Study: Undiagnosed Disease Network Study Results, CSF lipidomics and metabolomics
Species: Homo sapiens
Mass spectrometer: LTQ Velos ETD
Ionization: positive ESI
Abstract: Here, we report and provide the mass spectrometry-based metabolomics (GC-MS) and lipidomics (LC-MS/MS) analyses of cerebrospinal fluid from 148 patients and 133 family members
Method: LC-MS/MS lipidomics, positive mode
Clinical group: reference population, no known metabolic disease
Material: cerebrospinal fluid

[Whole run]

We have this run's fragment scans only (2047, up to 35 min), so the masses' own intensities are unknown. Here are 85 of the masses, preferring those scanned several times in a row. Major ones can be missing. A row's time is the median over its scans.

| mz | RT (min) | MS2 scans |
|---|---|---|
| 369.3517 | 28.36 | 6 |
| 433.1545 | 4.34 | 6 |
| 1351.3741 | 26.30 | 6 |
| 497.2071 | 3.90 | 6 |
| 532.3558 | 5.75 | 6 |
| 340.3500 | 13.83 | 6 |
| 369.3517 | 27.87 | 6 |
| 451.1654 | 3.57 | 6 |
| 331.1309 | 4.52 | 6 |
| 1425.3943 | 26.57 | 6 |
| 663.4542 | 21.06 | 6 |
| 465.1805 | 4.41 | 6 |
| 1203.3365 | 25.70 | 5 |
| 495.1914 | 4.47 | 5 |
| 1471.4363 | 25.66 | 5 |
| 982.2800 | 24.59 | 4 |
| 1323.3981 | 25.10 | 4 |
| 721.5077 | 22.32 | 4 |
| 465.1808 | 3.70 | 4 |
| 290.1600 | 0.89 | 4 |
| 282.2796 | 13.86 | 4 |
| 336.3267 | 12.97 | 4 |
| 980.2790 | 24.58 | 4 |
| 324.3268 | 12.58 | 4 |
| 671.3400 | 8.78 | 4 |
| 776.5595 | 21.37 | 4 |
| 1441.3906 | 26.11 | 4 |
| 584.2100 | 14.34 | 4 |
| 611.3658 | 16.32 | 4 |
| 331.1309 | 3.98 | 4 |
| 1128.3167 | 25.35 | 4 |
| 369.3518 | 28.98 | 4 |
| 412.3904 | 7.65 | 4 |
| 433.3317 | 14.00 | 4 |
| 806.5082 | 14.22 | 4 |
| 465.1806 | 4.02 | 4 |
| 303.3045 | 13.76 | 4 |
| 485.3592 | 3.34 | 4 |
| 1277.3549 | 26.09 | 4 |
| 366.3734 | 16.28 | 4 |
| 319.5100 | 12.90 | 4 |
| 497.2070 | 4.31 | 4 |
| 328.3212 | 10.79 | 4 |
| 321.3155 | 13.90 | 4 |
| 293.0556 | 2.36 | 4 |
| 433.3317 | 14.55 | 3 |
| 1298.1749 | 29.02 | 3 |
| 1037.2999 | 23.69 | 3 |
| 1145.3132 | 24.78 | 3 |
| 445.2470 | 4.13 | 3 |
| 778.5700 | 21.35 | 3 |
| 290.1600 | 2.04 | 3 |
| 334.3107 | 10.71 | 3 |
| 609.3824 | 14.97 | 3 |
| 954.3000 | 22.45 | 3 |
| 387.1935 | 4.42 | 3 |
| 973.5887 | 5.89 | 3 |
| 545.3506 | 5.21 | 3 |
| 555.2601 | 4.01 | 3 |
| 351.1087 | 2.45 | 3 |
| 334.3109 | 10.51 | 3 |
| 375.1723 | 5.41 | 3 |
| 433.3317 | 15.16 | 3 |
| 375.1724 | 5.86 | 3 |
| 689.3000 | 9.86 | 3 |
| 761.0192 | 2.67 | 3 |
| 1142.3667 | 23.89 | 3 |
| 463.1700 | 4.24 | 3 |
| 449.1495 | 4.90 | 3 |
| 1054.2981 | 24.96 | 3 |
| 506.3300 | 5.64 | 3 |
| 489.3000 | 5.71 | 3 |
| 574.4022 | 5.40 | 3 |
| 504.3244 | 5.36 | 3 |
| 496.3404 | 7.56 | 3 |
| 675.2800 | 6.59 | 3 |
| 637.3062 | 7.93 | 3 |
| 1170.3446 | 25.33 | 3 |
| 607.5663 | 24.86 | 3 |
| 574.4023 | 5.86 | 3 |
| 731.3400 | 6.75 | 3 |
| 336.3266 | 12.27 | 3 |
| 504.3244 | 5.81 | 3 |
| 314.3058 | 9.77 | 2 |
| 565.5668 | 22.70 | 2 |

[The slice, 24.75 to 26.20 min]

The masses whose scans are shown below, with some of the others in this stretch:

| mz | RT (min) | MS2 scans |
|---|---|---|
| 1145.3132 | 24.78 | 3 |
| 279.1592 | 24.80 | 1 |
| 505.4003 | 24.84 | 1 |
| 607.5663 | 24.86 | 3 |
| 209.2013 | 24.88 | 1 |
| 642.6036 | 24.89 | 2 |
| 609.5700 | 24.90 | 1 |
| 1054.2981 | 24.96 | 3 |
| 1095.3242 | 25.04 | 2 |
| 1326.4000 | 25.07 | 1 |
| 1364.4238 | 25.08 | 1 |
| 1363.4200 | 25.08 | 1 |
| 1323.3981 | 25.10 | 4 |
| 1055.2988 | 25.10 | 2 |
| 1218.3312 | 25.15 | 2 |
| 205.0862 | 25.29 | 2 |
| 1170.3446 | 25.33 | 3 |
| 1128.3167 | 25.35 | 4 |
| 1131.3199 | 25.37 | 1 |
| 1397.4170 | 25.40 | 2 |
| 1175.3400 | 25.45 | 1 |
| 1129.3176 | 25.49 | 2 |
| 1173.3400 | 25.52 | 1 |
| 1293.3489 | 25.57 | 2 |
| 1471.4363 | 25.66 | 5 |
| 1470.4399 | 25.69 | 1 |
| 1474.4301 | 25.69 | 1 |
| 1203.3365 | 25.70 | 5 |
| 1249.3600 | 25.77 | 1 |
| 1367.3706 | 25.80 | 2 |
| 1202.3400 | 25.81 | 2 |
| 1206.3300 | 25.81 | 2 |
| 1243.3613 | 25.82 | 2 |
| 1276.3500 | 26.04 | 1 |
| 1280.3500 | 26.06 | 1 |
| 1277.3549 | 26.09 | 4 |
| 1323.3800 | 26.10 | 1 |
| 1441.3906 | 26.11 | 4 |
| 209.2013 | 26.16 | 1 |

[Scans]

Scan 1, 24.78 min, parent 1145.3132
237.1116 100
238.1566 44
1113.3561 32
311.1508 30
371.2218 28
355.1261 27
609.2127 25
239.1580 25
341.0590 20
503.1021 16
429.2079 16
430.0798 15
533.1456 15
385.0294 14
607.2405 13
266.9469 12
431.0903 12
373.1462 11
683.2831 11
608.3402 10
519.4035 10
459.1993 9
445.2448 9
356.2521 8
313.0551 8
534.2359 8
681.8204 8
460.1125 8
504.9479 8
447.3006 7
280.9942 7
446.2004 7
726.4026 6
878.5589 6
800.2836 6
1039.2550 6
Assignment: Best ion formula, uncertain: C56H57O26+.
Annotated peaks: 237.1116: C13H17O4+; 238.1566: C14H22O3+•; 311.1508: C16H23O6+; 313.0551: C13H13O9+; 371.2218: C23H31O4+; 429.2079: C28H29O4+; 445.2448: C22H37O9+; 503.1021: C20H23O15+; 1039.2550: C52H47O23+

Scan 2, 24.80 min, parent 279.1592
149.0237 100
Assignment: C16H23O4+; most likely C16H22O4 as [M+H]+. No structure assigned. Likely class: Benzene and substituted derivatives.
Annotated peaks: 149.0237: C8H5O3+

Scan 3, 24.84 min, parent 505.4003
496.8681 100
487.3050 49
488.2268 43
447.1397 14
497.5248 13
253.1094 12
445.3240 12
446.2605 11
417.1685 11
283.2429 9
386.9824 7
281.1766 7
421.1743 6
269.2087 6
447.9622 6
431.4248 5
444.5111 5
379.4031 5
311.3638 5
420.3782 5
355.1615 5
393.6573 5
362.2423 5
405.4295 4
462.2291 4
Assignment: Best ion formula, uncertain: C30H53N2O4+. This scan alone may not settle the call.

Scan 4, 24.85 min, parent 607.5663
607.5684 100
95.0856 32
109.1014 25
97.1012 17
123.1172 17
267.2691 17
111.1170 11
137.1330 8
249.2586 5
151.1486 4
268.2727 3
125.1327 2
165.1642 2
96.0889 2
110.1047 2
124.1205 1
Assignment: Ion formula C39H75O4+; adduct and structure open.
Annotated peaks: 95.0856: C7H11+; 97.1012: C7H13+; 109.1014: C8H13+; 111.1170: C8H15+; 123.1172: C9H15+; 125.1327: C9H17+; 137.1330: C10H17+; 151.1486: C11H19+; 165.1642: C12H21+; 249.2586: C18H33+; 267.2691: C18H35O+; 607.5684: C39H75O4+ (precursor)

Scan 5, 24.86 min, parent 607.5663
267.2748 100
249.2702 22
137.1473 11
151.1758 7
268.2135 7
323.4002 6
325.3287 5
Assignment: Ion formula C39H75O4+; adduct and structure open. This scan alone may not settle the call.

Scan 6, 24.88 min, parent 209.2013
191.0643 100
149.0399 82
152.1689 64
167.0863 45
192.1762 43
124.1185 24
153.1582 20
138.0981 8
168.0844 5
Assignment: Best ion formula, uncertain: C13H25N2+. This scan alone may not settle the call.

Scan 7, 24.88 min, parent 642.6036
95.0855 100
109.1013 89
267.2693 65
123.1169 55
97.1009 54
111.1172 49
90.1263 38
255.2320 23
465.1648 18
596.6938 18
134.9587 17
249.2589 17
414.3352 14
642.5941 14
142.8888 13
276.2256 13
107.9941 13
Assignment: C39H80NO5+; most likely C39H76O5 as [M+NH4]+. No structure assigned. Likely class: Glycerolipids.
Annotated peaks: 95.0855: C7H11+; 97.1009: C7H13+; 109.1013: C8H13+; 111.1172: C8H15+; 123.1169: C9H15+; 249.2589: C18H33+; 255.2320: C16H31O2+; 267.2693: C18H35O+

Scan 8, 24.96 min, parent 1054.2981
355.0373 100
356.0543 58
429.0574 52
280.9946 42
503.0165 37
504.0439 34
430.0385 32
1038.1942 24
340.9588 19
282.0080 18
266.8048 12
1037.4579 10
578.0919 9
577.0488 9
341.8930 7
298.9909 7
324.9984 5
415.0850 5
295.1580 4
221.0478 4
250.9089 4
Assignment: Reads as siloxane background ion. This scan alone may not settle the call.

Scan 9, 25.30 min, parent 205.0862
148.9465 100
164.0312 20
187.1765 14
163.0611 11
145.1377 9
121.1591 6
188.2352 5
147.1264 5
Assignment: Best ion formula, uncertain: C12H13O3+. This scan alone may not settle the call. Some main peaks are unassigned, so the spectrum may be mixed.

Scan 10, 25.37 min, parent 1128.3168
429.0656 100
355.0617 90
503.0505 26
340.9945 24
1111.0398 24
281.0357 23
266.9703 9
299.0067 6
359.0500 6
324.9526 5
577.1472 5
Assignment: Reads as siloxane background ion. This scan alone may not settle the call.

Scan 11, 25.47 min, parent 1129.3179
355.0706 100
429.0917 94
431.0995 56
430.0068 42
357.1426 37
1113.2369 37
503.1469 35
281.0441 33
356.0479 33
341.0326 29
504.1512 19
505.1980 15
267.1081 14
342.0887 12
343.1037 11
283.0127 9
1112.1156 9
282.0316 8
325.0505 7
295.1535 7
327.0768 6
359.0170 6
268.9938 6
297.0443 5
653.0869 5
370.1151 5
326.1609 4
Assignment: Reads as siloxane background ion. This scan alone may not settle the call.

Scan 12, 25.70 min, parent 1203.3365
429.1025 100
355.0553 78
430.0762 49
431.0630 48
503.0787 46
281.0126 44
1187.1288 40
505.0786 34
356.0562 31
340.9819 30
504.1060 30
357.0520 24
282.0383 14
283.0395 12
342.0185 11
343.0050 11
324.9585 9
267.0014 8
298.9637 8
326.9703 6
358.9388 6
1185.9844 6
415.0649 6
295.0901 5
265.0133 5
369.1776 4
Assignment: Reads as siloxane background ion. This scan alone may not settle the call.

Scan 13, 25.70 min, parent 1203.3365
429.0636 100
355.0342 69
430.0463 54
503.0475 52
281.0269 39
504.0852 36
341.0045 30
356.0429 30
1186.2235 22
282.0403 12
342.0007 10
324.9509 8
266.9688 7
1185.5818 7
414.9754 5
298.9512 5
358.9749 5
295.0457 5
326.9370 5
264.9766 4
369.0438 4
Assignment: Reads as siloxane background ion. This scan alone may not settle the call.

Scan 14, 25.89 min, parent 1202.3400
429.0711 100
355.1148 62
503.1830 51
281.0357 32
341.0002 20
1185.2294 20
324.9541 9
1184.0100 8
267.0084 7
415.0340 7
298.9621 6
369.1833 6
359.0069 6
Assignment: Reads as siloxane background ion. This scan alone may not settle the call.

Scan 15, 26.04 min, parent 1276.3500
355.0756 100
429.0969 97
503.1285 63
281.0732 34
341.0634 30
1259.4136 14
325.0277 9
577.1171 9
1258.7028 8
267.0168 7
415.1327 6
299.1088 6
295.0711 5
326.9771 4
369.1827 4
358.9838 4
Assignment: Reads as siloxane background ion. This scan alone may not settle the call.

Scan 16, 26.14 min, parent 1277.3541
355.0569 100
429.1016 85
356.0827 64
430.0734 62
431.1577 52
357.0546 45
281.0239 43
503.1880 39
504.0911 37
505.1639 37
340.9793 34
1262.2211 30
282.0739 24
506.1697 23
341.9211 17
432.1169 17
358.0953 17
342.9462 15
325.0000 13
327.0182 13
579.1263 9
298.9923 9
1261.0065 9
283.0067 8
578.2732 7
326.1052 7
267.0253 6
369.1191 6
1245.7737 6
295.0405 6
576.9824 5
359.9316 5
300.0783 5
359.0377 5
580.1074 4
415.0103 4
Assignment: Reads as siloxane background ion. This scan alone may not settle the call.

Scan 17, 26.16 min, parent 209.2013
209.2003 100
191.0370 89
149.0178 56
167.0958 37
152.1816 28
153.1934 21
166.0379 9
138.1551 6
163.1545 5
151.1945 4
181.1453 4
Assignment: Ion formula C13H25N2+; adduct and structure open. This scan alone may not settle the call.

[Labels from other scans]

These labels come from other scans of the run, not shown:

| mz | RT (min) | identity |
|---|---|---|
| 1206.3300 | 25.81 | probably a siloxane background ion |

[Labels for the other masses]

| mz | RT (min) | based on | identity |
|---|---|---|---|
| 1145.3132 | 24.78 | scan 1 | tentatively C56H57O26+ |
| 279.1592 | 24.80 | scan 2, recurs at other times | probably C16H22O4 [M+H]+ (perhaps background, or a peak's tail) |
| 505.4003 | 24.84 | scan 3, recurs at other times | tentatively C30H53N2O4+ (perhaps background, or a peak's tail) |
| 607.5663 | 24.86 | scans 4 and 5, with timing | probably [M+H-H2O]+ of the molecule that gives 642.6036 (C39H76O5) |
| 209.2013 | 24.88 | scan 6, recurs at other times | tentatively C13H25N2+ (perhaps background, or a peak's tail) |
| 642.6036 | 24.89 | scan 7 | probably C39H76O5 [M+NH4]+ |
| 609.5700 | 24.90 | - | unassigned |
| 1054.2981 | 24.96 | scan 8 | probably a siloxane background ion |
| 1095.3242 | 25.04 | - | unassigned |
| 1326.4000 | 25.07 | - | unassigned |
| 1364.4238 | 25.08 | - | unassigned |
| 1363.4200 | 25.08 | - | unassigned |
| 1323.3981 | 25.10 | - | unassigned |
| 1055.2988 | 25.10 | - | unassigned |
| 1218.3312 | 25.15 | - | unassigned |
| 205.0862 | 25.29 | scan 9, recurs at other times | tentatively C12H13O3+ (the spectrum may be mixed) (perhaps background, or a peak's tail) |
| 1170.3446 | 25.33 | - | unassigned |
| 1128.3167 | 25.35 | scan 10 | probably a siloxane background ion |
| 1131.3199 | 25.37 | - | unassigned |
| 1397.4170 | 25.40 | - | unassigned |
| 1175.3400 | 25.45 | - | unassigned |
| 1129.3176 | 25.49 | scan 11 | probably a siloxane background ion |
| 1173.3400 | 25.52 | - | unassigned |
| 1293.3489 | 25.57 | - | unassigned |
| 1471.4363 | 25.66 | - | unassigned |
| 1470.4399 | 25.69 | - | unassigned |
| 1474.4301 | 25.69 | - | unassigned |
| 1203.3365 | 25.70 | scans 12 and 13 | probably a siloxane background ion |
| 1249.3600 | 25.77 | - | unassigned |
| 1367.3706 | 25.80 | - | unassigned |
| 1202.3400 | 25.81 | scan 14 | probably a siloxane background ion |
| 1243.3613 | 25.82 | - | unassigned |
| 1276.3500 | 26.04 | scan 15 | probably a siloxane background ion |
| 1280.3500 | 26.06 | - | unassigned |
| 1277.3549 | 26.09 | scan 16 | probably a siloxane background ion |
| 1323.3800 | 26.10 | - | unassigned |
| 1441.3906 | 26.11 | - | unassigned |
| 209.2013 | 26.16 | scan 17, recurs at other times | probably C13H25N2+ (perhaps background, or a peak's tail) |

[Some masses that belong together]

- At 24.89 min, 2 masses probably come from one molecule, C39H76O5: 642.6036 [M+NH4]+ and 607.5663 [M+H-H2O]+.